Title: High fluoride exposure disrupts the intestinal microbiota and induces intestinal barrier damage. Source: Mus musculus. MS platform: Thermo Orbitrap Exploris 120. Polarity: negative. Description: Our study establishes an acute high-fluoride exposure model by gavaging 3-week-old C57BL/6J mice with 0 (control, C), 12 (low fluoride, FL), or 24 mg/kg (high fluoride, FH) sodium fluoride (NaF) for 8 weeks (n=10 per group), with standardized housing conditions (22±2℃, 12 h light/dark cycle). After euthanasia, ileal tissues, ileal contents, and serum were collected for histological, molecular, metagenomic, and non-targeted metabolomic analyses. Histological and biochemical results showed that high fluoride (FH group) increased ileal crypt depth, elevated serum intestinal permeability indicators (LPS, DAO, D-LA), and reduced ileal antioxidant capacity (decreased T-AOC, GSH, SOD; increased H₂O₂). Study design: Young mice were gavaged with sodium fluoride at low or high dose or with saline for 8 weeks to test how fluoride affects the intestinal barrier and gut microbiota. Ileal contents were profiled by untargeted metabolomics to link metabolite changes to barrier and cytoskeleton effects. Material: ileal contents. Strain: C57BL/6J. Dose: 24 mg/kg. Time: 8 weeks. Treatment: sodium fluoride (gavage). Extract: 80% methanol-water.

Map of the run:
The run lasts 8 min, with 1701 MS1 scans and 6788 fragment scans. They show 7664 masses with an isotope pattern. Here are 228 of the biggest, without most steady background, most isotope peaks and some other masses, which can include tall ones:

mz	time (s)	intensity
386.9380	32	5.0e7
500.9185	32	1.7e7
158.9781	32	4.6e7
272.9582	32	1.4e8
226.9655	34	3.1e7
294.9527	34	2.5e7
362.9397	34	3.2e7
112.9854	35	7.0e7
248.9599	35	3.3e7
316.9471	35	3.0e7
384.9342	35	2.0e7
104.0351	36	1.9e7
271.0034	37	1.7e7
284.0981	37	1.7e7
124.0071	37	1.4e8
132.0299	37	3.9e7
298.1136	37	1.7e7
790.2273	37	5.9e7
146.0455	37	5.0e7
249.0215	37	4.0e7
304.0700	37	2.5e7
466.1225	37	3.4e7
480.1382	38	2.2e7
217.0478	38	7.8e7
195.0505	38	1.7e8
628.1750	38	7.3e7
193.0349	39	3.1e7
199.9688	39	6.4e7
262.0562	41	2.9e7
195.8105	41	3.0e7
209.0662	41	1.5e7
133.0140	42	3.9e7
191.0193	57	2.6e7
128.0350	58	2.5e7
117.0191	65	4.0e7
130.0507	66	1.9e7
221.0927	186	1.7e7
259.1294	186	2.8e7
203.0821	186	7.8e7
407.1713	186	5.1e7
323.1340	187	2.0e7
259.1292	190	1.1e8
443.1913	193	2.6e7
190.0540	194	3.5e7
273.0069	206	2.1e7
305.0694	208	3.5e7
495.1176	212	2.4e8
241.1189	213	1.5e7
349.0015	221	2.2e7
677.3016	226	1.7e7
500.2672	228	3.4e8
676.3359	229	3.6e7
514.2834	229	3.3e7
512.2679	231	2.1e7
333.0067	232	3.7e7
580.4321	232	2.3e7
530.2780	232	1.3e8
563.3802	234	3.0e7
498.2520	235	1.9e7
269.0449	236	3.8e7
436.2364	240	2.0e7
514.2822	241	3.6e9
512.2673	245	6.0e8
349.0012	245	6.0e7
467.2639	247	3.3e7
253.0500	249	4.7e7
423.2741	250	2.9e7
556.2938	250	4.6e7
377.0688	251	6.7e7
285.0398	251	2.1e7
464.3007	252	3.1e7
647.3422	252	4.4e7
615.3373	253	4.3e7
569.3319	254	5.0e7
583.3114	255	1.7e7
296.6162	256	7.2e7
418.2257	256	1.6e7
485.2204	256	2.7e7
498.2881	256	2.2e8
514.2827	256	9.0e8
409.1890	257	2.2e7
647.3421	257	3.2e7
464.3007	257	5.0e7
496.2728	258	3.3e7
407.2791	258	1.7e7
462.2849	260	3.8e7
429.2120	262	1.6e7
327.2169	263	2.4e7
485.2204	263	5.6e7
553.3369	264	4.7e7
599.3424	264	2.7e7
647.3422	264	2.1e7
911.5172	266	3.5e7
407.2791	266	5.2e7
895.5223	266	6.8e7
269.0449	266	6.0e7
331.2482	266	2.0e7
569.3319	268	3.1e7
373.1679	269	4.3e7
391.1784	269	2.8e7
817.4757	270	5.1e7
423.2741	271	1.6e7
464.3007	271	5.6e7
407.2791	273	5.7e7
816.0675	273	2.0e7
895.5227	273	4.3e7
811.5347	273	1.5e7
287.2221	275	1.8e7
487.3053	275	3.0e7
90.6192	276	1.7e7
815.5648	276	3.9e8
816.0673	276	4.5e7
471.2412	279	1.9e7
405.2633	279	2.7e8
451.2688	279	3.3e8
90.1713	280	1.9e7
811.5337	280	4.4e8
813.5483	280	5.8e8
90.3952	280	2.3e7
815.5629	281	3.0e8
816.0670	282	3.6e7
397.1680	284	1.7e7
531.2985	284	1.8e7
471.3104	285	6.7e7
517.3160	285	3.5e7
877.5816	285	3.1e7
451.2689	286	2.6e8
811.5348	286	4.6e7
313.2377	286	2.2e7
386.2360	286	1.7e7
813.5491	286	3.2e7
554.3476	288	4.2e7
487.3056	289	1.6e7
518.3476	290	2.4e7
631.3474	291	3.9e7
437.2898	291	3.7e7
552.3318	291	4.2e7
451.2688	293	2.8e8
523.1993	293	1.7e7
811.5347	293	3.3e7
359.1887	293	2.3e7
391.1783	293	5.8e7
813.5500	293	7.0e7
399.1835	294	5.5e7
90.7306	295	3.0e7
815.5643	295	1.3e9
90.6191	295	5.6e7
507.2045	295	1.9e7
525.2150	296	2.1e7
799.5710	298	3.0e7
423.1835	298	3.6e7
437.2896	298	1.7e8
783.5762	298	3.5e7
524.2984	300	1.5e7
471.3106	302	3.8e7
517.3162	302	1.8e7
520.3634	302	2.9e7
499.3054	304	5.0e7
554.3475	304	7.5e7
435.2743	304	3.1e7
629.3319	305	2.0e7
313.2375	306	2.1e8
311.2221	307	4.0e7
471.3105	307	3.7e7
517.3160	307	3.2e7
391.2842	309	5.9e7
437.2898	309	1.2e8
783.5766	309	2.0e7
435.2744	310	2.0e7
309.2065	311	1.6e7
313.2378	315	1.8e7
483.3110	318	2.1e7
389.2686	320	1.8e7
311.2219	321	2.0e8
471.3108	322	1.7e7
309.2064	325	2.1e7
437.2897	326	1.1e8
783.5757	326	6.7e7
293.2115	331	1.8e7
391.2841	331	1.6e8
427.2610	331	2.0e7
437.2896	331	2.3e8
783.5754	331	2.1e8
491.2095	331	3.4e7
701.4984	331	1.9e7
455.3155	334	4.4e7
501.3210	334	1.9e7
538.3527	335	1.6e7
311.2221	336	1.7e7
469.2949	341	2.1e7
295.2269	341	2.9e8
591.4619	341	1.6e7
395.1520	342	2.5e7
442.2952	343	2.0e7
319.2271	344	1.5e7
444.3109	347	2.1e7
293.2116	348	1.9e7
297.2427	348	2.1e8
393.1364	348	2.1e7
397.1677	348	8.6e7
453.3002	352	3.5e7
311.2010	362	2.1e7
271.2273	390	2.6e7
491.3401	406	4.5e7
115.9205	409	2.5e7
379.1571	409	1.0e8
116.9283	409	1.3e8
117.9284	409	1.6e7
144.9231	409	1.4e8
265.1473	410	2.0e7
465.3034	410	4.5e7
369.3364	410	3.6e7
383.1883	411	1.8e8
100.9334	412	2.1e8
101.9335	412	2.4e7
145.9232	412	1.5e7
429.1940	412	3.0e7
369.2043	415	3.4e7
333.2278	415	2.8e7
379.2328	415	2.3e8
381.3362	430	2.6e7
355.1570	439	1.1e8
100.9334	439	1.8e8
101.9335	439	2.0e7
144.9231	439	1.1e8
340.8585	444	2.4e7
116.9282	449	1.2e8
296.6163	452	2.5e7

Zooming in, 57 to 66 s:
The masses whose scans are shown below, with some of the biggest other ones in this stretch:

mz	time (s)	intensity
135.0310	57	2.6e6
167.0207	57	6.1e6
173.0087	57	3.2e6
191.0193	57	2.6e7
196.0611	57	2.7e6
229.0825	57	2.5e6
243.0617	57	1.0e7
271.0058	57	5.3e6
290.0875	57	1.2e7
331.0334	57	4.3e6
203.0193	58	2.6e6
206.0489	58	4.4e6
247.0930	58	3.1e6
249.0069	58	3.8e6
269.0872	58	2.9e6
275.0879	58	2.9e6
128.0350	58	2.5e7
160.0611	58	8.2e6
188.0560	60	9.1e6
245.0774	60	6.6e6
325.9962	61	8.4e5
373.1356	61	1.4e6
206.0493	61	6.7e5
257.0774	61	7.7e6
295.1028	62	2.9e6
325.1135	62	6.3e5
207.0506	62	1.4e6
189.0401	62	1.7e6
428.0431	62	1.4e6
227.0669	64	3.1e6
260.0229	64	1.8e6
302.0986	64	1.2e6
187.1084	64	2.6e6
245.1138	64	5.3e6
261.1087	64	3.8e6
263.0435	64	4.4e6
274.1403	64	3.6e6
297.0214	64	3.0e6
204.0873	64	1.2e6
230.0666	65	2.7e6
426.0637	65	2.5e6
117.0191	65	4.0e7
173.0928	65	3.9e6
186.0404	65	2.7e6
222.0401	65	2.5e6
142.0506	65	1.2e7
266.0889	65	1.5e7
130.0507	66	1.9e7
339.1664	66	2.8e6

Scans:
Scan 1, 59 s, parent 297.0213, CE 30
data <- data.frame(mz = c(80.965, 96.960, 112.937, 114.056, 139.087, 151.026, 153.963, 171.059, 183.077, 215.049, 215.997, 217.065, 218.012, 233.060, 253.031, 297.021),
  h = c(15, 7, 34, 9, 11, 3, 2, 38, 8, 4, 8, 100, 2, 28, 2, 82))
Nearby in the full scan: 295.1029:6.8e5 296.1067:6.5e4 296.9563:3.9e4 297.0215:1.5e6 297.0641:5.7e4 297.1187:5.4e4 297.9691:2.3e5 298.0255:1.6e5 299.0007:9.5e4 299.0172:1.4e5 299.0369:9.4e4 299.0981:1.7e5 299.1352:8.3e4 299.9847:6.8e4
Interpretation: Ion C8H13N2O6S2-, likely [M-H]- of C8H14N2O6S2; structure open. (p = 1.00). Likely class: Carboxylic acids and derivatives.
Chance of each structure for C8H14N2O6S2 [M-H]-: NC(CSS(=O)(=O)O)C(=O)N1CCCC1C(=O)O (in silico): 0.22; none of these: 0.78
Annotated peaks: 297.021 C8H13N2O6S2- precursor; 233.060 C8H13N2O4S- (loss of O2S); 217.065 C8H13N2O3S- (loss of SO3); 215.997 C7H6NO5S-; 215.049 C8H11N2O3S- (loss of H2O3S); 183.077 C8H11N2O3-; 171.059 C7H11N2OS-; 139.087 C7H11N2O-; 114.056 C5H8NO2-; 112.937 HO3S2-; 96.960 HO4S-; 80.965 HO3S-

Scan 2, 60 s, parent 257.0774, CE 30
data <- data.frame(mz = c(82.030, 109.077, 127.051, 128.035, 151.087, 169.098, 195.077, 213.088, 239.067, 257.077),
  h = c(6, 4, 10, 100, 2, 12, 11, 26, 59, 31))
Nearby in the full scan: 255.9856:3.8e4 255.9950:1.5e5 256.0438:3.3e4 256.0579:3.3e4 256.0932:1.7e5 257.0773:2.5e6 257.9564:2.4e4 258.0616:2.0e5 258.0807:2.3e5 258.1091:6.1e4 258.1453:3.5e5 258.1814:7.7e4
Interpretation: Ion formula C10H13N2O6-; adduct and structure open. (p = 1.00). Likely class: Carboxylic acids and derivatives.
Annotated peaks: 257.077 C10H13N2O6- precursor; 239.067 C10H11N2O5- (loss of H2O); 213.088 C9H13N2O4- (loss of CO2); 195.077 C9H11N2O3- (loss of CH2O3); 169.098 C8H13N2O2- (loss of C2O4); 128.035 C5H6NO3-; 127.051 C5H7N2O2-; 82.030 C4H4NO-

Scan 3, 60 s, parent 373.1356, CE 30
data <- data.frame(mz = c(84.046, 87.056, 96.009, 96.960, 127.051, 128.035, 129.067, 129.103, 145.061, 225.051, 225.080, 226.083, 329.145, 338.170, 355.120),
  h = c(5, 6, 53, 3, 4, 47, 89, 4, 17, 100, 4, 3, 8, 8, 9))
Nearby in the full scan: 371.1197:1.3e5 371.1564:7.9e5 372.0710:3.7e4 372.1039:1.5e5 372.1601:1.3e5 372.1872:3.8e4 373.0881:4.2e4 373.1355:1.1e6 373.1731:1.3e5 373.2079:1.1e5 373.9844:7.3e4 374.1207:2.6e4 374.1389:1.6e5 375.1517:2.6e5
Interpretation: Ion C14H21N4O8-, likely [M-H]- of C14H22N4O8; structure open. (p = 0.99).
Chance of each structure for C14H22N4O8 [M-H]-: CC(=O)NC(C)C(=O)NC(CC(=O)O)C(=O)NC(CCC(N)=O)C(=O)O (in silico): 0.16; NC(=O)CCC(NC(=O)C(CC(=O)O)NC(=O)C1CC(O)CN1)C(=O)O (in silico): 0.04; none of these: 0.80
Annotated peaks: 225.051 C9H9N2O5-; 145.061 C5H9N2O3-; 129.067 C5H9N2O2-; 128.035 C5H6NO3-; 96.009 C4H2NO2-; 87.056 C3H7N2O-; 84.046 C4H6NO-

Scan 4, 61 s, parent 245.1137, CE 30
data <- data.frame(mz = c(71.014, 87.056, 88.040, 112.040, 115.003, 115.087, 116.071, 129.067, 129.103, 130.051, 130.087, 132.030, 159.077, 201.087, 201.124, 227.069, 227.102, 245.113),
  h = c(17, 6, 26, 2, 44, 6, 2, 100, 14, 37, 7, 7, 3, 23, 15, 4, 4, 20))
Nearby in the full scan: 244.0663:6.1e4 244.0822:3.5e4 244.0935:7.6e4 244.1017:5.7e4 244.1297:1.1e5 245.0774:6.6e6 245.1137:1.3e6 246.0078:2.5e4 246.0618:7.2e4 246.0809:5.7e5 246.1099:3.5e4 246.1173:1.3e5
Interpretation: Ion C10H17N2O5-, likely [M-H]- of C10H18N2O5; structure open. (p = 0.99). Likely class: Carboxylic acids and derivatives.
Annotated peaks: 245.113 C10H17N2O5- precursor; 201.124 C9H17N2O3- (loss of CO2); 201.087 C8H13N2O4- (loss of C2H4O); 132.030 C4H6NO4-; 130.087 C6H12NO2-; 130.051 C5H8NO3-; 129.103 C6H13N2O-; 129.067 C5H9N2O2-; 115.087 C5H11N2O-; 115.003 C4H3O4-; 88.040 C3H6NO2-; 87.056 C3H7N2O-; 71.014 C3H3O2-

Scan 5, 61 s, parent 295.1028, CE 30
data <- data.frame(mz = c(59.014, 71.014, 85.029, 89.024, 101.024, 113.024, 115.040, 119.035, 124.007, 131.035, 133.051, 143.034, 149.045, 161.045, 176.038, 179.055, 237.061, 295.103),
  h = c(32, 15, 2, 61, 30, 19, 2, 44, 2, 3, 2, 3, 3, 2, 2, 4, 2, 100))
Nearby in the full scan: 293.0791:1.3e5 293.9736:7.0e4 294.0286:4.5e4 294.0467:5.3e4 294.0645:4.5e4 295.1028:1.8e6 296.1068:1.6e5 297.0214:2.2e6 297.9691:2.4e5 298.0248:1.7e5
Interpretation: Ion C11H19O9-, likely [M-H]- of C11H20O9; structure open. (p = 0.98).
Annotated peaks: 295.103 C11H19O9- precursor; 179.055 C6H11O6-; 149.045 C5H9O5-; 143.034 C6H7O4-; 131.035 C5H7O4-; 119.035 C4H7O4-; 113.024 C5H5O3-; 101.024 C4H5O3-; 89.024 C3H5O3-; 71.014 C3H3O2-; 59.014 C2H3O2-

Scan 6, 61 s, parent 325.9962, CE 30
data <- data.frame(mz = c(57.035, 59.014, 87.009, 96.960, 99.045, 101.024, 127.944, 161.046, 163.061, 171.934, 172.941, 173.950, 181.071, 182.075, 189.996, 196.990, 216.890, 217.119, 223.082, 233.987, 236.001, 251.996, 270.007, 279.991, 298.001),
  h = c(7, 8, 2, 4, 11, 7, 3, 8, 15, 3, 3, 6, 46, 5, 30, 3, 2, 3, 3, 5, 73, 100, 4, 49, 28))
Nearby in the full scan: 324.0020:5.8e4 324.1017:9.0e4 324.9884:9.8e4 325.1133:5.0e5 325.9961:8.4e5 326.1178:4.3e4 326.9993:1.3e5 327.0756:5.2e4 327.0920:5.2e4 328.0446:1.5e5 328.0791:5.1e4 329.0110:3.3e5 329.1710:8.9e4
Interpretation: Likely iron adduct ion: FeC11H12NO7-. (p = 0.56)

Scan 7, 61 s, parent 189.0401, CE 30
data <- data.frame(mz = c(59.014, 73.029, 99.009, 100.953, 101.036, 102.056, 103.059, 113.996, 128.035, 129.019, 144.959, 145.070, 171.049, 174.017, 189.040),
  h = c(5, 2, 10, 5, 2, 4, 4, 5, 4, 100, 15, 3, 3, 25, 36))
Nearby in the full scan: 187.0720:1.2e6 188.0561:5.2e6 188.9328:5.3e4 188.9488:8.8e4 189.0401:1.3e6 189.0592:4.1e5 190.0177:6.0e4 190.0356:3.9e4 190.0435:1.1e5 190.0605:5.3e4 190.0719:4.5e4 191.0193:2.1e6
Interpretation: Ion formula C7H9O6-; adduct and structure open. This scan alone may not settle the call. (p = 0.95).
Annotated peaks: 189.040 C7H9O6- precursor; 174.017 C6H6O6-•; 129.019 C5H5O4- (loss of C2H4O2); 99.009 C4H3O3- (loss of C3H6O3); 59.014 C2H3O2-

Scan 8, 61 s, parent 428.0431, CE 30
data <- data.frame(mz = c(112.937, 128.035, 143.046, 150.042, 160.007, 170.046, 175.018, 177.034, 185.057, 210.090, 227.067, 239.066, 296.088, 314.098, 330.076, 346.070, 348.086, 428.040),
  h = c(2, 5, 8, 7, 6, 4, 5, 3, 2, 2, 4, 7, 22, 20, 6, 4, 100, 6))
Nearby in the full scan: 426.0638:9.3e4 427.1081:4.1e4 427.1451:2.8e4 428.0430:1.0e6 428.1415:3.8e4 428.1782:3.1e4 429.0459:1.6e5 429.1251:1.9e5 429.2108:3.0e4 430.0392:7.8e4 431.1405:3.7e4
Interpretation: Ion C12H18N3O10S2-, likely [M-H]- of C12H19N3O10S2; structure open. (p = 0.99). Likely class: Carboxylic acids and derivatives.
Chance of each structure for C12H19N3O10S2 [M-H]-: CC(=O)NC(CCC(=O)NC(CSS(=O)(=O)O)C(=O)NCC(=O)O)C(=O)O (in silico): 0.22; none of these: 0.78
Annotated peaks: 428.040 C12H18N3O10S2- precursor; 348.086 C12H18N3O7S- (loss of SO3); 346.070 C12H16N3O7S- (loss of H2O3S); 330.076 C12H16N3O6S- (loss of H2O4S); 314.098 C12H16N3O7-; 239.066 C10H11N2O5-; 175.018 C5H7N2O3S-; 160.007 C5H6NO3S-; 150.042 C5H12NS2-; 143.046 C5H7N2O3-; 128.035 C5H6NO3-

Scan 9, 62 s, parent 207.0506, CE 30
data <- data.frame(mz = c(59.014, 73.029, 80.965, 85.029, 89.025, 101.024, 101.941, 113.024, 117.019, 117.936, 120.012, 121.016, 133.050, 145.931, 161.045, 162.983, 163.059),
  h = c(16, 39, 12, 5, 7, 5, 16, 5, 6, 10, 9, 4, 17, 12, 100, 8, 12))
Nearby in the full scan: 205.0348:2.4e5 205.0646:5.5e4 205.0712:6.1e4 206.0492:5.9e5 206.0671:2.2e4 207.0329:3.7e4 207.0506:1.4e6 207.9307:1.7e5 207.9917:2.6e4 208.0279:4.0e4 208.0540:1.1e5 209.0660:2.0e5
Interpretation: Ion formula C7H11O7-; adduct and structure open. (p = 1.00).
Annotated peaks: 161.045 C6H9O5- (loss of CH2O2); 133.050 C5H9O4- (loss of C2H2O3); 117.019 C4H5O4- (loss of C3H6O3); 113.024 C5H5O3- (loss of C2H6O4); 101.024 C4H5O3-; 89.025 C3H5O3-; 85.029 C4H5O2-; 73.029 C3H5O2-; 59.014 C2H3O2-

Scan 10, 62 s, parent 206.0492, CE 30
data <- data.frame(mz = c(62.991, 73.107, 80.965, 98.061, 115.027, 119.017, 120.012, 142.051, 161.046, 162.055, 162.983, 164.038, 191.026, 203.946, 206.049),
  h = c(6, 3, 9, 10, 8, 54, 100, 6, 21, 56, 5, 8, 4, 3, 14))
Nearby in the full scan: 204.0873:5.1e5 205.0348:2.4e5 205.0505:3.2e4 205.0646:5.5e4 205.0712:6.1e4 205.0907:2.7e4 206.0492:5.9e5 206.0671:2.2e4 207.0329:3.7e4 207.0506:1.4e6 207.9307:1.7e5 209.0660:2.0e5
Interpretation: By mass alone: 142.051 C6H8NO3-, 98.061 C5H8NO-.

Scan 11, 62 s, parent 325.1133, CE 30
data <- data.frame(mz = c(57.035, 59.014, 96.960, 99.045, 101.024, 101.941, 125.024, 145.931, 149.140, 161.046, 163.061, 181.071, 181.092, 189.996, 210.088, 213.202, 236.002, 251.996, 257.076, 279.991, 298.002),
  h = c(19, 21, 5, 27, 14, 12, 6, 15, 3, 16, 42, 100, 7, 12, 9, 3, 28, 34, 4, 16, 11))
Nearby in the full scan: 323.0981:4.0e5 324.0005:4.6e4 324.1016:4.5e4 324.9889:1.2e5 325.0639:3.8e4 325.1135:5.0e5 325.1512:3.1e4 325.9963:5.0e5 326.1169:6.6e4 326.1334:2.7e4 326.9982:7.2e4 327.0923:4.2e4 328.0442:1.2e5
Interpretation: Ion C12H21O10-, likely [M-H]- of C12H22O10; structure open. (p = 0.92).
Annotated peaks: 181.071 C6H13O6-; 163.061 C6H11O5-; 161.046 C6H9O5-; 125.024 C6H5O3-; 101.024 C4H5O3-; 99.045 C5H7O2-; 59.014 C2H3O2-; 57.035 C3H5O-

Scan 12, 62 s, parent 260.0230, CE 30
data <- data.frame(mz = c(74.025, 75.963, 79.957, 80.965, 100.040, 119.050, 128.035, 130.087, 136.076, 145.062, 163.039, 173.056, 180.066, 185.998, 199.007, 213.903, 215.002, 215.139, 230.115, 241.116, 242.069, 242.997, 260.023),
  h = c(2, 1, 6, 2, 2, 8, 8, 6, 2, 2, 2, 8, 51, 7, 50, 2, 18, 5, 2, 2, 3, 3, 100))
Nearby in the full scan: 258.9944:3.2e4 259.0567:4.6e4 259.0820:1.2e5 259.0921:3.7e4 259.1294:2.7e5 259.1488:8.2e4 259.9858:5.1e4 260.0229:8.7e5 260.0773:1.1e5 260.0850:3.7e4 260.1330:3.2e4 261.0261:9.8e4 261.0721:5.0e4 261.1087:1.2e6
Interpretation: [M-H]- of C9H11NO6S, probably tyrosine O-sulfate, NC(Cc1ccc(OS(=O)(=O)O)cc1)C(=O)O. (p = 0.75).
Chance of each structure for C9H11NO6S [M-H]-: tyrosine O-sulfate, NC(Cc1ccc(OS(=O)(=O)O)cc1)C(=O)O: 0.75; none of these: 0.25
Annotated peaks: 260.023 C9H10NO6S- precursor; 242.997 C9H7O6S- (loss of NH3); 215.002 C8H7O5S- (loss of CH3NO); 199.007 C8H7O4S- (loss of CH3NO2); 185.998 C7H6O4S-•; 180.066 C9H10NO3- (loss of SO3); 128.035 C5H6NO3-; 119.050 C8H7O-; 74.025 C2H4NO2- glycinate

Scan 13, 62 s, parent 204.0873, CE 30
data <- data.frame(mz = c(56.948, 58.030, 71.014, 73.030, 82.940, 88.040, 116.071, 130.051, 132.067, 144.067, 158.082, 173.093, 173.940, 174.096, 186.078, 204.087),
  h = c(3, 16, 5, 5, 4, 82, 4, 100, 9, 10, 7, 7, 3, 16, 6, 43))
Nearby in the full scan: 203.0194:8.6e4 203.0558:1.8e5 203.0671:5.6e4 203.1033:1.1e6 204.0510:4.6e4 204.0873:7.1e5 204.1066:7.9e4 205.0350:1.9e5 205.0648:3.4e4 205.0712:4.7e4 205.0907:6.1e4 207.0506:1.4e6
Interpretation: Ion formula C8H14NO5-; adduct and structure open. (p = 0.99).
Annotated peaks: 204.087 C8H14NO5- precursor; 158.082 C7H12NO3- (loss of CH2O2); 144.067 C6H10NO3- (loss of C2H4O2); 132.067 C5H10NO3- (loss of C3H4O2); 130.051 C5H8NO3- (loss of C3H6O2); 88.040 C3H6NO2-; 73.030 C3H5O2-; 71.014 C3H3O2-; 58.030 C2H4NO-

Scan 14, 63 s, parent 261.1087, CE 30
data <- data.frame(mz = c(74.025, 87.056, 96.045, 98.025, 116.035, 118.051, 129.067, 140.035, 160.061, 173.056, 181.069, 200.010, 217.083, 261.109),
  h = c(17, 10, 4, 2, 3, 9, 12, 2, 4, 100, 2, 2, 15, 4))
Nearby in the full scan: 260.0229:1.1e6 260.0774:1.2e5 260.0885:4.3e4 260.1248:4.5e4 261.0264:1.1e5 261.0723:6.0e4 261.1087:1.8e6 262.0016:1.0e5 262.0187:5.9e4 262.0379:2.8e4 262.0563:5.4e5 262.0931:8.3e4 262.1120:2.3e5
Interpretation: Ion C10H17N2O6-, likely [M-H]- of C10H18N2O6; structure open. (p = 0.99). Likely class: Carboxylic acids and derivatives.
Chance of each structure for C10H18N2O6 [M-H]-: CC(=O)NC(C(=O)NC(C(=O)O)C(C)O)C(C)O (in silico): 0.11; CC(O)CC(=O)NCC(=O)NC(C(=O)O)C(C)O (in silico): 0.04; none of these: 0.85
Annotated peaks: 261.109 C10H17N2O6- precursor; 217.083 C8H13N2O5- (loss of C2H4O); 173.056 C6H9N2O4- (loss of C4H8O2); 129.067 C5H9N2O2-; 118.051 C4H8NO3-; 96.045 C5H6NO-; 87.056 C3H7N2O-; 74.025 C2H4NO2-

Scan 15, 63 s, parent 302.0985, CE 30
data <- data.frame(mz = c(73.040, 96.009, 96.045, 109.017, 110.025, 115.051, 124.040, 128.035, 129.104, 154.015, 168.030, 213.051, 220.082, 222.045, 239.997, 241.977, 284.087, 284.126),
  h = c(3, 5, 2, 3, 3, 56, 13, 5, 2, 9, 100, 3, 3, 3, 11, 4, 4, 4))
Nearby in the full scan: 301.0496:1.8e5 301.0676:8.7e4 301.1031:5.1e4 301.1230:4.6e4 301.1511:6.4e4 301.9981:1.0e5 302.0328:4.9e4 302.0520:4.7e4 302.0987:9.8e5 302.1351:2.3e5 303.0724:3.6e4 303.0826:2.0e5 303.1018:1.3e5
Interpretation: Ion formula C11H16N3O7-; adduct and structure open. (p = 1.00).
Annotated peaks: 168.030 C7H6NO4-; 154.015 C6H4NO4-; 128.035 C5H6NO3-; 124.040 C6H6NO2-; 115.051 C4H7N2O2-; 96.009 C4H2NO2-

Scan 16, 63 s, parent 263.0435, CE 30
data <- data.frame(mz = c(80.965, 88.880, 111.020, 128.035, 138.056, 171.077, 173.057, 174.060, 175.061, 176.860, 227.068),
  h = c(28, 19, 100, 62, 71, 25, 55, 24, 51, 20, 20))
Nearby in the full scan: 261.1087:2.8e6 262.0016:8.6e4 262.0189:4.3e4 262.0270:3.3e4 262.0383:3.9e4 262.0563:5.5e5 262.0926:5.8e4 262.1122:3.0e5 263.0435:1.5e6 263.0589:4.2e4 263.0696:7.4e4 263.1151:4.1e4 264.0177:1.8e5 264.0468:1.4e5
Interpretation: Tentatively deoxyuridine, O=c1ccn(C2CC(O)C(CO)O2)c(=O)[nH]1 (C9H12N2O5, [M+Cl]-). (p = 0.53).
Chance of each structure for C9H12N2O5 [M+Cl]-: deoxyuridine, O=c1ccn(C2CC(O)C(CO)O2)c(=O)[nH]1: 0.53; CC1OC(n2ccc(=O)[nH]c2=O)C(O)C1O: 0.07; none of these: 0.40
Annotated peaks: 227.068 C9H11N2O5- (loss of HCl); 175.061 C7H11O5- (loss of C2HClN2); 173.057 C6H9N2O4- (loss of C3H3ClO); 171.077 C7H11N2O3- (loss of C2HClO2); 138.056 C7H8NO2-; 128.035 C5H6NO3-; 111.020 C4H3N2O2-

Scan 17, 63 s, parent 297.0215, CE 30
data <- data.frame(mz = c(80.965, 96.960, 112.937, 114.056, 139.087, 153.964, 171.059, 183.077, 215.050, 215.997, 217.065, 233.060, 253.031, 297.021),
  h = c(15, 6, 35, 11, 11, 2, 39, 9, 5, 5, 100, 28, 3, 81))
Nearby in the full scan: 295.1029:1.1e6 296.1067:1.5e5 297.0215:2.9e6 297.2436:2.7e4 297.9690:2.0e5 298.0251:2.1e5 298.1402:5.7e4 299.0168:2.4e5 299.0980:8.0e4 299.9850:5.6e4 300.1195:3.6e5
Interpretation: Ion C8H13N2O6S2-, likely [M-H]- of C8H14N2O6S2; structure open. (p = 1.00). Likely class: Carboxylic acids and derivatives.
Chance of each structure for C8H14N2O6S2 [M-H]-: NC(CSS(=O)(=O)O)C(=O)N1CCCC1C(=O)O (in silico): 0.22; none of these: 0.78
Annotated peaks: 297.021 C8H13N2O6S2- precursor; 233.060 C8H13N2O4S- (loss of O2S); 217.065 C8H13N2O3S- (loss of SO3); 215.997 C7H6NO5S-; 215.050 C8H11N2O3S- (loss of H2O3S); 183.077 C8H11N2O3-; 171.059 C7H11N2OS-; 139.087 C7H11N2O-; 114.056 C5H8NO2-; 112.937 HO3S2-; 96.960 HO4S-; 80.965 HO3S-

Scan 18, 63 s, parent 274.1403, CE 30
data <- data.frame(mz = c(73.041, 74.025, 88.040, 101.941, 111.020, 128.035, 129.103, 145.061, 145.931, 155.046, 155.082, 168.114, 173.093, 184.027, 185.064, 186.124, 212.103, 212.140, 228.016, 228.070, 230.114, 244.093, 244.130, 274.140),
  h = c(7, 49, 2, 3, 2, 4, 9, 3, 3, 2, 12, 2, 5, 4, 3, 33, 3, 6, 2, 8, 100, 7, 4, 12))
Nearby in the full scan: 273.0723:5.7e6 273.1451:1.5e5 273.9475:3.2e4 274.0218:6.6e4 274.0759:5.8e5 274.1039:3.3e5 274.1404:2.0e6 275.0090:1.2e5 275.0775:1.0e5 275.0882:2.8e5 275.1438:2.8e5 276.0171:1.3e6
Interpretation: Ion C11H20N3O5-, likely [M-H]- of C11H21N3O5; structure open. (p = 0.97). Likely class: Carboxylic acids and derivatives.
Chance of each structure for C11H21N3O5 [M-H]-: Gly-Val-Thr, CC(C)C(NC(=O)CN)C(=O)NC(C(=O)O)C(C)O: 0.50; none of these: 0.50
Annotated peaks: 274.140 C11H20N3O5- precursor; 244.130 C10H18N3O4- (loss of CH2O); 244.093 C9H14N3O5- (loss of C2H6); 230.114 C9H16N3O4- (loss of C2H4O); 212.140 C10H18N3O2- (loss of CH2O3); 186.124 C8H16N3O2- (loss of C3H4O3); 173.093 C7H13N2O3-; 155.082 C7H11N2O2-; 129.103 C6H13N2O-; 128.035 C5H6NO3-; 74.025 C2H4NO2-; 73.041 C2H5N2O-

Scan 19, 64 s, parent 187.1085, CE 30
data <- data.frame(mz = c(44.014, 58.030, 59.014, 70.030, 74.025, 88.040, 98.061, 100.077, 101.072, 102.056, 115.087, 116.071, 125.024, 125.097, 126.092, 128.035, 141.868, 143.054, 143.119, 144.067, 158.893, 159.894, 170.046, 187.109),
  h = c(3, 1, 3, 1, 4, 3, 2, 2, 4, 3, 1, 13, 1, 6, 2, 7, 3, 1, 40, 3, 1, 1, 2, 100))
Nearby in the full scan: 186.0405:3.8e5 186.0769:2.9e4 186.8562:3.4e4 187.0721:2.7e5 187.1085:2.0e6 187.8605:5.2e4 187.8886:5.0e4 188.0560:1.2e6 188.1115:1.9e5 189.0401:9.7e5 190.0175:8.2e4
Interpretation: Ion formula C8H15N2O3-; adduct and structure open. (p = 1.00). Likely class: Carboxylic acids and derivatives.
Annotated peaks: 187.109 C8H15N2O3- precursor; 144.067 C6H10NO3- (loss of C2H5N); 143.119 C7H15N2O- (loss of CO2); 128.035 C5H6NO3- (loss of C3H9N); 126.092 C7H12NO- (loss of CH3NO2); 116.071 C5H10NO2- (loss of C3H5NO); 102.056 C4H8NO2- (loss of C4H7NO); 101.072 C4H9N2O- (loss of C4H6O2); 98.061 C5H8NO- (loss of C3H7NO2); 88.040 C3H6NO2- (loss of C5H9NO); 74.025 C2H4NO2-; 59.014 C2H3O2-; 44.014 CH2NO-

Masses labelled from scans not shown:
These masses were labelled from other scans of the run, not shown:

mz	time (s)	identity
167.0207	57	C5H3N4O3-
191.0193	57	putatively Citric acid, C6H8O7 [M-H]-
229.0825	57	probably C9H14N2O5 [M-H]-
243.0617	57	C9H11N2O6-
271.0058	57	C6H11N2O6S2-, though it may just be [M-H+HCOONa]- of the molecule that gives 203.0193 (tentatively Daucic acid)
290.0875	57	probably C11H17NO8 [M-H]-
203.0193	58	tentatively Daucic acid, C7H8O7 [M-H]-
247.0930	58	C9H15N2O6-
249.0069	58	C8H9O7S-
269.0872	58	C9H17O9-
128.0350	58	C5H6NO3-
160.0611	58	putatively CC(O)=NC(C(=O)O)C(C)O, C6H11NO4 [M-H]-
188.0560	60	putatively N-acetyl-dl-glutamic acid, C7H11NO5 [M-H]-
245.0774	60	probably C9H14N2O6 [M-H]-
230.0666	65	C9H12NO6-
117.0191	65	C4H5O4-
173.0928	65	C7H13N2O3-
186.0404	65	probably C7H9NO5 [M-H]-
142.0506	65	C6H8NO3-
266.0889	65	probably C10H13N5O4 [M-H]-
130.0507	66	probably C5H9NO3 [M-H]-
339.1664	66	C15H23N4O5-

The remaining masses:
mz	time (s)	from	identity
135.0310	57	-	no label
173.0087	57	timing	probably [M-H-H2O]- of the molecule that gives 191.0193 (putatively Citric acid)
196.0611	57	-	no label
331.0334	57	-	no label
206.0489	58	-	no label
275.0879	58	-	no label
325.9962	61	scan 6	probably an iron adduct ion
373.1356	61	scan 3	probably C14H22N4O8 [M-H]-
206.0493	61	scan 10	no label
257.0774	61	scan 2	C10H13N2O6-
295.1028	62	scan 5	probably C11H20O9 [M-H]-
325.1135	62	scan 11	probably C12H22O10 [M-H]-
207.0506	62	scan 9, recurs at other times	C7H11O7- (perhaps background, or a peak's tail)
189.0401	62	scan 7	probably C7H9O6-
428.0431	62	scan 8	probably C12H19N3O10S2 [M-H]-
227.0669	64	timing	probably [M-H]- of the molecule that gives 263.0435 (tentatively deoxyuridine)
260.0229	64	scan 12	likely tyrosine O-sulfate, C9H11NO6S [M-H]-
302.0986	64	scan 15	C11H16N3O7-
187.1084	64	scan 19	C8H15N2O3-
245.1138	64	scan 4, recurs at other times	probably C10H18N2O5 [M-H]- (perhaps background, or a peak's tail)
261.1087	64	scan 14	probably C10H18N2O6 [M-H]-
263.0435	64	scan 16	tentatively deoxyuridine, C9H12N2O5 [M+Cl]-
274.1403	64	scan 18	probably C11H21N3O5 [M-H]-
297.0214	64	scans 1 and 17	probably C8H14N2O6S2 [M-H]-
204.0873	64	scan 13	C8H14NO5-
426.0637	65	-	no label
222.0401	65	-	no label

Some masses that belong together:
- At 57 s, 2 masses probably come from one molecule, putatively Citric acid (C6H8O7): 191.0193 [M-H]- and 173.0087 [M-H-H2O]-.
- At 64 s, 2 masses probably come from one molecule, tentatively deoxyuridine (C9H12N2O5): 263.0435 [M+Cl]- and 227.0669 [M-H]-.